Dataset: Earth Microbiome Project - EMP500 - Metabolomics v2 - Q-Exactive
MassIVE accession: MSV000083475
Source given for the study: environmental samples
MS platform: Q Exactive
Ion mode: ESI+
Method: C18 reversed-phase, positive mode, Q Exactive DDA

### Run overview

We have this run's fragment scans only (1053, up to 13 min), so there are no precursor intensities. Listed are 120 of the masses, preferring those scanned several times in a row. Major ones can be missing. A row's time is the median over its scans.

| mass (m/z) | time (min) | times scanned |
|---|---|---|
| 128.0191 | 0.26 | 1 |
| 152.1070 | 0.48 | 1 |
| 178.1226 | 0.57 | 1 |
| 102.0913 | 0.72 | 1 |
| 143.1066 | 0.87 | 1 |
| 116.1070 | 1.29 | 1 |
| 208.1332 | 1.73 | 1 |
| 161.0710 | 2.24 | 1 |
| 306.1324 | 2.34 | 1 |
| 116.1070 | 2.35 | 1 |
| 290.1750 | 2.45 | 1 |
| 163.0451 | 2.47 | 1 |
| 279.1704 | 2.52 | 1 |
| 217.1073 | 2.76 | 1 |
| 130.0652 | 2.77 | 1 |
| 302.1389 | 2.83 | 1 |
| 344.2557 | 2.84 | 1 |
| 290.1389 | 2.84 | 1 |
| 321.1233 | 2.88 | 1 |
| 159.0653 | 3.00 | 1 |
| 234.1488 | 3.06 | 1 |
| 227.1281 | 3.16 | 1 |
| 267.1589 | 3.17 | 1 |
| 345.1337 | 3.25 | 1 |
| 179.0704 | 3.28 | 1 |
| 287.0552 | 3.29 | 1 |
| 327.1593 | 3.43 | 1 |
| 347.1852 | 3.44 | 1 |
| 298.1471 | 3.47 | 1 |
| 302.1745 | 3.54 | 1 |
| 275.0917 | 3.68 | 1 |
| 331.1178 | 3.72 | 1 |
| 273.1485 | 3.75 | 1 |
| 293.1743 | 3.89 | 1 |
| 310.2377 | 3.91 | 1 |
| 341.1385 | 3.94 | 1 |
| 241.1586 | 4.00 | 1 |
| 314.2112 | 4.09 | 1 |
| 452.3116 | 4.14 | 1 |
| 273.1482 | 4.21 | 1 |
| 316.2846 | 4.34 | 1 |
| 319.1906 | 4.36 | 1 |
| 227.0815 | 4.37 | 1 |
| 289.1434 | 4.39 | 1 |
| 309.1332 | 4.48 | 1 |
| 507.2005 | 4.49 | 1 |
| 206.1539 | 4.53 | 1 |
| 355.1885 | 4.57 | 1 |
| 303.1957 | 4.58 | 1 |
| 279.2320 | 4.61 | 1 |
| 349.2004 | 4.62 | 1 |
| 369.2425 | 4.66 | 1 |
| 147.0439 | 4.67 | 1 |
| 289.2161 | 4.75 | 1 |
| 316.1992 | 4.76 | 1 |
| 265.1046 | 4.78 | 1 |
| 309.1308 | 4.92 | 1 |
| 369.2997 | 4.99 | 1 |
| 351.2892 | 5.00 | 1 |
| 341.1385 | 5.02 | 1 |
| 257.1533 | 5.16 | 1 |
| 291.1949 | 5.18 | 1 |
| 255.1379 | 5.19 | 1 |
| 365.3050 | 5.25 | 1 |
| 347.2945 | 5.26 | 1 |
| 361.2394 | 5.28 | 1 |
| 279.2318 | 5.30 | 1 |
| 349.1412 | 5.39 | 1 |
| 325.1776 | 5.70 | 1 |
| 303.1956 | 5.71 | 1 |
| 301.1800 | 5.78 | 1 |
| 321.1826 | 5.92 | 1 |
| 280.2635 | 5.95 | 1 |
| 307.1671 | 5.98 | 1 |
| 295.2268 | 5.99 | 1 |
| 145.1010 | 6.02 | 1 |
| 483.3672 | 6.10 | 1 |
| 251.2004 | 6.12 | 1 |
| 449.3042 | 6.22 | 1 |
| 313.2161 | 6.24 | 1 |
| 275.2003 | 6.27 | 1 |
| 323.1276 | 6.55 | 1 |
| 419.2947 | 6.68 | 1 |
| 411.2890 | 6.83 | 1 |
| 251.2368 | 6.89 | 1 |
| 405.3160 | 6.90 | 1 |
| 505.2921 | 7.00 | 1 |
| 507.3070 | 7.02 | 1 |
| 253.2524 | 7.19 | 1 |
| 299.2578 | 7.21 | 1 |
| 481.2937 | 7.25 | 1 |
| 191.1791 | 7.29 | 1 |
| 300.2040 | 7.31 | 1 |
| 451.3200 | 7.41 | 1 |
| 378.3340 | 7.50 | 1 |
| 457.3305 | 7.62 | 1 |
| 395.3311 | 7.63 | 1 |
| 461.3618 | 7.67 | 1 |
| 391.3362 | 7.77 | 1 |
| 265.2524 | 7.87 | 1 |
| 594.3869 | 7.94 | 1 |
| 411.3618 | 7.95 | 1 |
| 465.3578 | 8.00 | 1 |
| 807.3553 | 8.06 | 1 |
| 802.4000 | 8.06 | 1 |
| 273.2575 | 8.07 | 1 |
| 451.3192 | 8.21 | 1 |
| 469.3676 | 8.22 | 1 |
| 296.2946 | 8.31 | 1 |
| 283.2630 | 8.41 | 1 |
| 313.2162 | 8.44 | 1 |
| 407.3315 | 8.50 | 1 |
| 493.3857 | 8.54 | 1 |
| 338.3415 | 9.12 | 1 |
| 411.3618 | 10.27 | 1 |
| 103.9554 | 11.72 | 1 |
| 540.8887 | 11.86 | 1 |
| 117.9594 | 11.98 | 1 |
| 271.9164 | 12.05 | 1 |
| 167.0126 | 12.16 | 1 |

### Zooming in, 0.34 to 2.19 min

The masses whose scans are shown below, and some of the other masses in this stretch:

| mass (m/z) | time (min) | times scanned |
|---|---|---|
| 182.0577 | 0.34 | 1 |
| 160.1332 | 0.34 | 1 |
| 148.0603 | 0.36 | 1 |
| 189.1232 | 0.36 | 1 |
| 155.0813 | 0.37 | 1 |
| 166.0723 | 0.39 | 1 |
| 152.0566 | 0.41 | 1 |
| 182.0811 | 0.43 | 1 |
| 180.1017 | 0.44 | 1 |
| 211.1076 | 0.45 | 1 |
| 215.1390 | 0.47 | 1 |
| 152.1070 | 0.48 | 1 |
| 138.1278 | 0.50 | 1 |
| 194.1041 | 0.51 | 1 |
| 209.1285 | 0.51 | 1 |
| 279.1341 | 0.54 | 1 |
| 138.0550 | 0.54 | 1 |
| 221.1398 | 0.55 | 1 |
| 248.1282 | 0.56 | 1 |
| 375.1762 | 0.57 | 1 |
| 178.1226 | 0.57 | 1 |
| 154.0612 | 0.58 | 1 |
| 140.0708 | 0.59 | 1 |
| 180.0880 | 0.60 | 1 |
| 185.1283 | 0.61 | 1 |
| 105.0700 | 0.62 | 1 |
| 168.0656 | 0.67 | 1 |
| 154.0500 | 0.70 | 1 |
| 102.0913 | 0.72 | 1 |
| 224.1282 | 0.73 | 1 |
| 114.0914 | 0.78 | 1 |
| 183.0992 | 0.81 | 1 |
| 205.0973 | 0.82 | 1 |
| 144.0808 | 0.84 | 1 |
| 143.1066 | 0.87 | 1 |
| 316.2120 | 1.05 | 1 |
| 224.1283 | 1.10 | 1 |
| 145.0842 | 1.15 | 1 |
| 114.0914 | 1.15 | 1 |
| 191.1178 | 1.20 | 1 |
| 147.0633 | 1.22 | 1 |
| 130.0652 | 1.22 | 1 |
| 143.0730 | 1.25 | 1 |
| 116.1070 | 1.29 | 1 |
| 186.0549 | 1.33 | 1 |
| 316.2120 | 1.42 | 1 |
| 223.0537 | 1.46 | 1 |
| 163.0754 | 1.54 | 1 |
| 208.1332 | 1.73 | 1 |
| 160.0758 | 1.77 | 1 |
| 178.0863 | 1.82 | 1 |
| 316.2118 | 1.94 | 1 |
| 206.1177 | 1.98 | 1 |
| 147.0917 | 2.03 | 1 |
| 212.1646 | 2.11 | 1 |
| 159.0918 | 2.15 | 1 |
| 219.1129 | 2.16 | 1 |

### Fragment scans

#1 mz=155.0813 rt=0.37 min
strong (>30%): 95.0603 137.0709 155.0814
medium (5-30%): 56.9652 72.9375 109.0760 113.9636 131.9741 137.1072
Likely formula C7H10N2O2 ([M+H]+, ion C7H11N2O2+). Confidence 0.98.
Fragment ions: 95.0603 C5H7N2+ (loss of C2H4O2); 109.0760 C6H9N2+ (loss of CH2O2); 137.0709 C7H9N2O+ (loss of H2O); 155.0814 C7H11N2O2+ precursor

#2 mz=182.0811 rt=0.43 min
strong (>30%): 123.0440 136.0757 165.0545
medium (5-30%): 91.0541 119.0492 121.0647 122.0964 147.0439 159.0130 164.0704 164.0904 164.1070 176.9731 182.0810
Level 3: C9H11NO3 | [M+H]+ | Tyrosine or isomer | NC(Cc1ccc(O)cc1)C(=O)O. Belongs to Organic acids and derivatives > Carboxylic acids and derivatives.
Fragment ions: 91.0541 C7H7+ (loss of C2H5NO3); 119.0492 C8H7O+ (loss of CH5NO2); 121.0647 C8H9O+ (loss of CH3NO2); 123.0440 C7H7O2+ (loss of C2H5NO); 136.0757 C8H10NO+ (loss of CH2O2); 147.0439 C9H7O2+ (loss of H2O + NH3); 165.0545 C9H9O3+ (loss of NH3); 182.0810 C9H12NO3+ precursor

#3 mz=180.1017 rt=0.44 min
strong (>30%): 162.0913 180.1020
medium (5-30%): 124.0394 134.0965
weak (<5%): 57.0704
Likely formula C10H13NO2 ([M+H]+, ion C10H14NO2+). Confidence 0.89.
Candidates for C10H13NO2 [M+H]+, with the chance of each: fusaric acid, CCCCc1ccc(C(=O)O)nc1 (0.09); 3-(5-ethyl-2-pyridinyl)propanoic acid, CCc1ccc(CCC(=O)O)nc1 (0.04); not listed (0.87)
Fragment ions: 57.0704 C4H9+ (loss of C6H5NO2); 124.0394 C6H6NO2+ (loss of C4H8); 134.0965 C9H12N+ (loss of CH2O2); 162.0913 C10H12NO+ (loss of H2O); 180.1020 C10H14NO2+ precursor

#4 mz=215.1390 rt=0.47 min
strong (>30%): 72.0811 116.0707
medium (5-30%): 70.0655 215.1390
Putatively Valylproline (C10H18N2O3, [M+H]+): CC(C)C(N)C(=O)N1CCCC1C(=O)O. (Organic acids and derivatives / Carboxylic acids and derivatives).
Fragment ions: 70.0655 C4H8N+ pyrrolinium (proline/pyrrolidine immonium); 72.0811 C4H10N+ valine immonium; 116.0707 C5H10NO2+ (piece *N1CCCC1C(=O)O); 215.1390 C10H19N2O3+ precursor

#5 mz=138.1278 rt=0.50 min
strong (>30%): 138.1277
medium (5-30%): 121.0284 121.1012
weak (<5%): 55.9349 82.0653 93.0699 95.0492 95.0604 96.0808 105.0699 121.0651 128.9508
The ion is C9H16N+. Confidence 0.99.
Fragment ions: 82.0653 C5H8N+ (loss of C4H8); 93.0699 C7H9+ (loss of C2H7N); 96.0808 C6H10N+ (loss of C3H6); 138.1277 C9H16N+ precursor

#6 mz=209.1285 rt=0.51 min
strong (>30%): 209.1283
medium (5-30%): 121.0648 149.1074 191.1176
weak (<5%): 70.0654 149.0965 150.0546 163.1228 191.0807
The ion is C11H17N2O2+. Confidence 1.00.
Fragment ions: 70.0654 C4H8N+ (loss of C7H9NO2); 121.0648 C8H9O+ (loss of C3H8N2O); 149.0965 C10H13O+ (loss of CH4N2O); 149.1074 C9H13N2+ (loss of C2H4O2); 150.0546 C8H8NO2+ (loss of C3H9N); 163.1228 C10H15N2+ (loss of CH2O2); 191.1176 C11H15N2O+ (loss of H2O); 209.1283 C11H17N2O2+ precursor

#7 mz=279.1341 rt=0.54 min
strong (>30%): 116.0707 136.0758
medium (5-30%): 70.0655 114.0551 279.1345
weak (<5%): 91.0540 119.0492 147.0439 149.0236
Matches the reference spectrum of tyrosyl-proline. Formula C14H18N2O4, ion [M+H]+, structure C(N)(Cc1ccc(O)cc1)C(=O)N1CCCC1C(=O)O. A positional isomer or stereoisomer could give the same spectrum. Class: Organic acids and derivatives > Carboxylic acids and derivatives.
Fragment ions: 70.0655 C4H8N+ pyrrolinium (proline/pyrrolidine immonium); 91.0540 C7H7+ benzyl/tropylium; 114.0551 C5H8NO2+ (piece *N1CCCC1C(=O)O); 116.0707 C5H10NO2+ (piece *N1CCCC1C(=O)O); 119.0492 C8H7O+ (loss of C6H12N2O3); 136.0758 C8H10NO+ tyrosine immonium; 147.0439 C9H7O2+ (loss of C5H12N2O2); 279.1345 C14H19N2O4+ precursor

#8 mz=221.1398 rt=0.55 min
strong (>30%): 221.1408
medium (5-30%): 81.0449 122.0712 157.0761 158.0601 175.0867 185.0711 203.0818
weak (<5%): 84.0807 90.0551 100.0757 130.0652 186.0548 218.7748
Small ions: 130.0652 C9H8N+, 122.0712 C6H8N3+, 100.0757 C5H10NO+, 84.0807 C5H10N+, 81.0449 C4H5N2+. Often a marker: 130.0652 (indole methylene); isomers are possible.

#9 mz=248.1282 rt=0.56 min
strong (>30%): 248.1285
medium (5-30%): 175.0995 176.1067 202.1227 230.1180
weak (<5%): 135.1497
Likely formula C14H17NO3 ([M+H]+, ion C14H18NO3+). Confidence 0.89.
Candidates for C14H17NO3 [M+H]+, with the chance of each: 3-Methyl-2-(1-oxoisoindolin-2-yl)pentanoic acid, CCC(C)C(C(=O)O)N1Cc2ccccc2C1=O (0.07); 2-ethyl-5-hydroxy-1,4,7-trimethylindole-3-carboxylic acid, CCc1c(C(=O)O)c2c(C)c(O)cc(C)c2n1C (0.03); not listed (0.90)
Fragment ions: 175.0995 C11H13NO+•; 176.1067 C11H14NO+ (loss of C3H4O2); 202.1227 C13H16NO+ (loss of CH2O2); 230.1180 C14H16NO2+ (loss of H2O); 248.1285 C14H18NO3+ precursor

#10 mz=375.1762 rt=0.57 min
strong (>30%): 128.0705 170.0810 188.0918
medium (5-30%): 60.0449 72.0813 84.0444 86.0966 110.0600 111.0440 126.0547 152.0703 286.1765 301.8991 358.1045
Best ion formula, uncertain: C16H27N2O8+. Confidence 0.80.
Fragment ions: 60.0449 C2H6NO+; 72.0813 C4H10N+; 84.0444 C4H6NO+; 86.0966 C5H12N+; 110.0600 C6H8NO+; 111.0440 C6H7O2+; 126.0547 C6H8NO2+; 128.0705 C6H10NO2+; 152.0703 C8H10NO2+; 170.0810 C8H12NO3+; 188.0918 C8H14NO4+ (loss of C8H13NO4)

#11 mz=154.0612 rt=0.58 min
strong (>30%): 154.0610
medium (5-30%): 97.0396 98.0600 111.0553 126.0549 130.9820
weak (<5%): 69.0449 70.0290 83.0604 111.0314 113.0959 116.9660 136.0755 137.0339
Likely formula C6H7N3O2 ([M+H]+, ion C6H8N3O2+). Confidence 0.98.
Fragment ions: 69.0449 C3H5N2+ (loss of C3H3NO2); 70.0290 C3H4NO+ (loss of C3H4N2O); 83.0604 C4H7N2+ (loss of C2HNO2); 97.0396 C4H5N2O+ (loss of C2H3NO); 98.0600 C5H8NO+ (loss of CN2O); 111.0314 C5H5NO2+•; 111.0553 C5H7N2O+ (loss of HNCO); 137.0339 C6H5N2O2+ (loss of NH3); 154.0610 C6H8N3O2+ precursor

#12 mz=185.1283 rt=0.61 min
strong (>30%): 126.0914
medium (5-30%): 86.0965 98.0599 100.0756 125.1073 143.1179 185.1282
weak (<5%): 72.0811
The ion is C9H17N2O2+. Confidence 1.00.
Fragment ions: 72.0811 C4H10N+ (loss of C5H7NO2); 86.0965 C5H12N+ (loss of C4H5NO2); 98.0599 C5H8NO+ (loss of C4H9NO); 100.0756 C5H10NO+ (loss of C4H7NO); 125.1073 C7H13N2+ (loss of C2H4O2); 126.0914 C7H12NO+ (loss of C2H5NO); 143.1179 C7H15N2O+ (loss of C2H2O); 185.1282 C9H17N2O2+ precursor

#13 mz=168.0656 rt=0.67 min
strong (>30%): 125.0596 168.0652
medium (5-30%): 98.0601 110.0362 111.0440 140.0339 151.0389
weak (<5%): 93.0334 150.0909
Likely formula C8H9NO3 ([M+H]+, ion C8H10NO3+). Confidence 0.97. Class: Phenols.
Candidates for C8H9NO3 [M+H]+, with the chance of each: 4-Hydroxy-3-methoxybenzamide, COc1cc(C(N)=O)ccc1O (0.51); 3-hydroxy-4-methoxybenzamide, COc1ccc(C(N)=O)cc1O (0.14); not listed (0.35)
Fragment ions: 93.0334 C6H5O+ (loss of C2H5NO2); 98.0601 C5H8NO+ (loss of C3H2O2); 110.0362 C6H6O2+•; 111.0440 C6H7O2+ (loss of C2H3NO); 125.0596 C7H9O2+ (loss of HNCO); 140.0339 C6H6NO3+ (loss of C2H4); 151.0389 C8H7O3+ (loss of NH3); 168.0652 C8H10NO3+ precursor

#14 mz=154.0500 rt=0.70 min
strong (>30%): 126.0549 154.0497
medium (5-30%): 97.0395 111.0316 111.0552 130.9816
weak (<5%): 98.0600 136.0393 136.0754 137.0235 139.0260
Likely formula C7H7NO3 ([M+H]+, ion C7H8NO3+). Confidence 0.93.
Fragment ions: 98.0600 C5H8NO+ (loss of C2O2); 111.0316 C5H5NO2+•; 126.0549 C6H8NO2+ (loss of CO); 136.0393 C7H6NO2+ (loss of H2O); 137.0235 C7H5O3+ (loss of NH3); 154.0497 C7H8NO3+ precursor

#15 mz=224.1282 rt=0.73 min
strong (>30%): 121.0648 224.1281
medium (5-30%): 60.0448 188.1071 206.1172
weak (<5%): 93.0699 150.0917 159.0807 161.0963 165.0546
The ion is C12H18NO3+. Confidence 1.00.
Fragment ions: 60.0448 C2H6NO+ (loss of C10H12O2); 93.0699 C7H9+ (loss of C5H9NO3); 121.0648 C8H9O+ (loss of C4H9NO2); 150.0917 C9H12NO+ (loss of C3H6O2); 159.0807 C11H11O+; 161.0963 C11H13O+ (loss of CH5NO2); 165.0546 C9H9O3+ (loss of C3H9N); 188.1071 C12H14NO+ (loss of 2 H2O); 206.1172 C12H16NO2+ (loss of H2O); 224.1281 C12H18NO3+ precursor

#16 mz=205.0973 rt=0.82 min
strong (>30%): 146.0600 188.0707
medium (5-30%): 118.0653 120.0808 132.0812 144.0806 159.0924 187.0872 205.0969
Level 2: Tryptophan | C11H12N2O2 | [M+H]+ | NC(Cc1c[nH]c2ccccc12)C(=O)O Alternative with the same formula: O=C(O)CNCc1c[nH]c2ccccc12. Class: Organoheterocyclic compounds > Indoles and derivatives.
Fragment ions: 118.0653 C8H8N+ (loss of C3H5NO2); 132.0812 C9H10N+ (loss of C2H3NO2); 144.0806 C10H10N+ (loss of CH3NO2); 146.0600 C9H8NO+ (loss of C2H5NO); 159.0924 C10H11N2+ (loss of CH2O2); 188.0707 C11H10NO2+ (loss of NH3); 205.0969 C11H13N2O2+ precursor

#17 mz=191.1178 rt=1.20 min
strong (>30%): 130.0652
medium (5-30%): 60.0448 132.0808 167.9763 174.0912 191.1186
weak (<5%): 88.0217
Likely Tryptophanol, NC(CO)Cc1c[nH]c2ccccc12 (C11H14N2O, [M+H]+). Confidence 0.71. Class: Indoles and derivatives.
Candidates for C11H14N2O [M+H]+, with the chance of each: Tryptophanol, NC(CO)Cc1c[nH]c2ccccc12 (0.71); not listed (0.29)
Fragment ions: 60.0448 C2H6NO+ (loss of C9H9N); 130.0652 C9H8N+ indolylmethyl (quinolinium); 132.0808 C9H10N+ (piece *Cc1c[nH]c2ccccc12); 174.0912 C11H12NO+ (loss of NH3); 191.1186 C11H15N2O+ precursor

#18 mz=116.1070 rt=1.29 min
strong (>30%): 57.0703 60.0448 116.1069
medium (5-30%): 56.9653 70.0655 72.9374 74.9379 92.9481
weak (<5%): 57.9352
Best ion formula, uncertain: C6H14NO+. A better scan would help confirm this. Confidence 0.77.
Fragment ions: 57.0703 C4H9+ (loss of C2H5NO); 60.0448 C2H6NO+ (loss of C4H8); 70.0655 C4H8N+ (loss of C2H6O); 116.1069 C6H14NO+ precursor

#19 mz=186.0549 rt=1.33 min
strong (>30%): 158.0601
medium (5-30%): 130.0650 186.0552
The ion is C11H8NO2+. Confidence 1.00.
Fragment ions: 130.0650 C9H8N+ (loss of C2O2); 158.0601 C10H8NO+ (loss of CO); 186.0552 C11H8NO2+ precursor

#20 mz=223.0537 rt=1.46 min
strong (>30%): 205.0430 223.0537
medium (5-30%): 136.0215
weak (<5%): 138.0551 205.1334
The ion is C10H11N2O2S+. Confidence 0.98.
Fragment ions: 136.0215 C7H6NS+ (loss of C3H5NO2); 138.0551 C7H8NO2+ (loss of C3H3NS); 205.0430 C10H9N2OS+ (loss of H2O); 223.0537 C10H11N2O2S+ precursor

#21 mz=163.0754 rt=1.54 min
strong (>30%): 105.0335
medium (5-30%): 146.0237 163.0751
The ion is C10H11O2+. Confidence 1.00.
Candidates for C10H10O2 [M+H]+, with the chance of each: Allyl benzoate, C=CCOC(=O)c1ccccc1 (0.30); Benzoylacetone, CC(=O)CC(=O)c1ccccc1 (0.17); not listed (0.53)
Fragment ions: 105.0335 C7H5O+ (loss of C3H6O); 163.0751 C10H11O2+ precursor

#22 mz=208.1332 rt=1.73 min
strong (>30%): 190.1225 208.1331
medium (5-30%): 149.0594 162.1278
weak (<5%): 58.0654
The ion is C12H18NO2+. Confidence 1.00.
Fragment ions: 58.0654 C3H8N+ (loss of C9H10O2); 149.0594 C9H9O2+ (loss of C3H9N); 162.1278 C11H16N+ (loss of CH2O2); 190.1225 C12H16NO+ (loss of H2O); 208.1331 C12H18NO2+ precursor

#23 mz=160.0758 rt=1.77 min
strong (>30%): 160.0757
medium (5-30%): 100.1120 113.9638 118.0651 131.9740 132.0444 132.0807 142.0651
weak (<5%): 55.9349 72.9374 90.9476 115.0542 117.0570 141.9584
The ion is C10H10NO+. Confidence 1.00.
Candidates for C10H9NO [M+H]+, with the chance of each: Indole-3-acetaldehyde, O=CCc1c[nH]c2ccccc12 (0.38); not listed (0.62)
Fragment ions: 115.0542 C9H7+ (loss of CH3NO); 118.0651 C8H8N+ (loss of C2H2O); 132.0444 C8H6NO+ (loss of C2H4); 132.0807 C9H10N+ (loss of CO); 142.0651 C10H8N+ (loss of H2O); 160.0757 C10H10NO+ precursor

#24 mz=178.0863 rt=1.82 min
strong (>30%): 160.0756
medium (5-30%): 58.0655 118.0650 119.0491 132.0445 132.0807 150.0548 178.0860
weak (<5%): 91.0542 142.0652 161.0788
Likely formula C10H11NO2 ([M+H]+, ion C10H12NO2+). Confidence 0.88.
Candidates for C10H11NO2 [M+H]+, with the chance of each: 3-(2-hydroxyethyl)-1,3-dihydroindol-2-one, O=C1Nc2ccccc2C1CCO (0.09); 3-hydroxy-1,3,4,5-tetrahydro-1-benzazepin-2-one, O=C1Nc2ccccc2CCC1O (0.08); 3a-Hydroxyfuroindoline, OC12CCOC1Nc1ccccc12 (0.04); CC1c2ccccc2NC(=O)C1O (in silico) (0.03); not listed (0.76)
Fragment ions: 58.0655 C3H8N+ (loss of C7H4O2); 91.0542 C7H7+ (loss of C3H5NO2); 118.0650 C8H8N+ (loss of C2H4O2); 119.0491 C8H7O+ (loss of C2H5NO); 132.0445 C8H6NO+ (loss of C2H6O); 132.0807 C9H10N+ (loss of CH2O2); 142.0652 C10H8N+ (loss of 2 H2O); 150.0548 C8H8NO2+ (loss of C2H4); 160.0756 C10H10NO+ (loss of H2O); 178.0860 C10H12NO2+ precursor

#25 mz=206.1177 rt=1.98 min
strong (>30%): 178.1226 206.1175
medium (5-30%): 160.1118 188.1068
The ion is C12H16NO2+. Confidence 0.99.
Fragment ions: 160.1118 C11H14N+ (loss of CH2O2); 178.1226 C11H16NO+ (loss of CO); 188.1068 C12H14NO+ (loss of H2O); 206.1175 C12H16NO2+ precursor

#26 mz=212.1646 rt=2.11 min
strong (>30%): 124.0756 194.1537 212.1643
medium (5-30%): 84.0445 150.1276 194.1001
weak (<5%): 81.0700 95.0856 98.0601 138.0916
Likely formula C12H21NO2 ([M+H]+, ion C12H22NO2+). Confidence 0.76.
Fragment ions: 81.0700 C6H9+ (loss of C6H13NO2); 84.0445 C4H6NO+ (loss of C8H16O); 95.0856 C7H11+ (loss of C5H11NO2); 98.0601 C5H8NO+ (loss of C7H14O); 124.0756 C7H10NO+ (loss of C5H12O); 138.0916 C8H12NO+ (loss of C4H10O); 150.1276 C10H16N+ (loss of C2H6O2); 194.1537 C12H20NO+ (loss of H2O); 212.1643 C12H22NO2+ precursor

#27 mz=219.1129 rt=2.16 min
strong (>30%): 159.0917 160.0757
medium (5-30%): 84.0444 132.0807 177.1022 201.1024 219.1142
Likely formula C12H14N2O2 ([M+H]+, ion C12H15N2O2+). Confidence 0.99. Class: Indoles and derivatives.
Candidates for C12H14N2O2 [M+H]+, with the chance of each: N-Acetylserotonin, CC(=O)NCCc1c[nH]c2ccc(O)cc12 (0.11); 3a-acetoxyl-1,2,3,3a,8,8a-hexahydropyrrolo-[2,3-b]indol, CC(=O)OC12CCNC1Nc1ccccc12 (0.03); not listed (0.86)
Fragment ions: 84.0444 C4H6NO+ (loss of C8H9NO); 132.0807 C9H10N+ (loss of C3H5NO2); 159.0917 C10H11N2+ (loss of C2H4O2); 160.0757 C10H10NO+ (loss of C2H5NO); 177.1022 C10H13N2O+ (loss of C2H2O); 201.1024 C12H13N2O+ (loss of H2O); 219.1142 C12H15N2O2+ precursor

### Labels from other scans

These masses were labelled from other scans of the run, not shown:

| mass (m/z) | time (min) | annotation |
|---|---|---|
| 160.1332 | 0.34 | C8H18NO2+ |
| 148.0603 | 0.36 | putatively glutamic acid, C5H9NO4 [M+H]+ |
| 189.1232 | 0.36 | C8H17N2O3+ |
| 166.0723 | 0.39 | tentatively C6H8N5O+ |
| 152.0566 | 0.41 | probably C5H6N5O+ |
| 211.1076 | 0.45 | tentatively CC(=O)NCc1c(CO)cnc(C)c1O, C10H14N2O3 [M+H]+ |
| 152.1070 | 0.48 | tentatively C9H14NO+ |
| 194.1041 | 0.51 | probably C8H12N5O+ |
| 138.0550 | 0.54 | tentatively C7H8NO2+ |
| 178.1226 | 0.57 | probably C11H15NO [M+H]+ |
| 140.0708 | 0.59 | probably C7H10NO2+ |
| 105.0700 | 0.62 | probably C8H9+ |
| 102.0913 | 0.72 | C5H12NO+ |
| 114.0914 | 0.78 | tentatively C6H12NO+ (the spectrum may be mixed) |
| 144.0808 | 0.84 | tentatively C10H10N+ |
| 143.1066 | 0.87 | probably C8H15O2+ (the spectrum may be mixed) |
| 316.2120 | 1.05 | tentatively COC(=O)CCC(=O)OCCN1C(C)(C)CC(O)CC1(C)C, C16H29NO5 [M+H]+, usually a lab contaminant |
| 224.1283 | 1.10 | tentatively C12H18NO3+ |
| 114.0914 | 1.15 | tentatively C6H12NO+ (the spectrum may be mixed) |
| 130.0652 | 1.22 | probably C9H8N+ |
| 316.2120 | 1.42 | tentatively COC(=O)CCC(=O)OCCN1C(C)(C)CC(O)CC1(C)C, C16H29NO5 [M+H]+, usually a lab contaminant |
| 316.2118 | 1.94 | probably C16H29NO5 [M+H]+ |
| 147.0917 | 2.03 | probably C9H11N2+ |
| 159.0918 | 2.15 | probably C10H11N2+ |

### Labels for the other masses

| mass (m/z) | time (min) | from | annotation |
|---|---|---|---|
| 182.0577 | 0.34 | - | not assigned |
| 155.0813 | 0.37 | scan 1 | probably C7H10N2O2 [M+H]+ |
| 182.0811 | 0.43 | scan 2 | tentatively Tyrosine or an isomer, C9H11NO3 [M+H]+ |
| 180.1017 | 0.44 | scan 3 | probably C10H13NO2 [M+H]+ |
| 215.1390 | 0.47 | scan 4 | putatively Valylproline, C10H18N2O3 [M+H]+ |
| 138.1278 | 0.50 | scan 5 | C9H16N+ |
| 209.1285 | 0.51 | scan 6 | C11H17N2O2+ |
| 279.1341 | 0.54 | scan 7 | putatively tyrosyl-proline, C14H18N2O4 [M+H]+ |
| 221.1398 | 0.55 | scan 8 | not assigned |
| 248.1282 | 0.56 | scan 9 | probably C14H17NO3 [M+H]+ |
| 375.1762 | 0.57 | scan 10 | tentatively C16H27N2O8+ |
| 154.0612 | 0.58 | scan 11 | probably C6H7N3O2 [M+H]+ |
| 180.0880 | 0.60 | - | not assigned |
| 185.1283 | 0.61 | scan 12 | C9H17N2O2+ |
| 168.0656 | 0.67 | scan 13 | probably C8H9NO3 [M+H]+ |
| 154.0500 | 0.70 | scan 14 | probably C7H7NO3 [M+H]+ |
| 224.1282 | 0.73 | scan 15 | C12H18NO3+ |
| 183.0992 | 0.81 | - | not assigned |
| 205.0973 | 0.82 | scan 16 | putatively Tryptophan or an isomer, C11H12N2O2 [M+H]+ |
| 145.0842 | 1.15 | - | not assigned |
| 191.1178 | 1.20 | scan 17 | likely Tryptophanol, C11H14N2O [M+H]+ |
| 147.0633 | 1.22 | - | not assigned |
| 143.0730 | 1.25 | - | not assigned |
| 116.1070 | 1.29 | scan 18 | tentatively C6H14NO+ |
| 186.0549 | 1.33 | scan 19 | C11H8NO2+ |
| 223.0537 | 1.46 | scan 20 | C10H11N2O2S+ |
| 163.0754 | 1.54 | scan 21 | C10H11O2+ |
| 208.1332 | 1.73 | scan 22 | C12H18NO2+ |
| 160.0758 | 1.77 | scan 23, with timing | probably [M+H-H2O]+ of the molecule that gives 178.0863 (C10H11NO2) |
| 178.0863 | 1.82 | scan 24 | probably C10H11NO2 [M+H]+ |
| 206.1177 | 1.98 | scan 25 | C12H16NO2+ |
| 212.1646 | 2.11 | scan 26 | probably C12H21NO2 [M+H]+ |
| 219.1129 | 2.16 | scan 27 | probably C12H14N2O2 [M+H]+ |

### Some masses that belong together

- At 1.82 min, 2 masses probably come from one molecule, C10H11NO2: 178.0863 [M+H]+ and 160.0758 [M+H-H2O]+.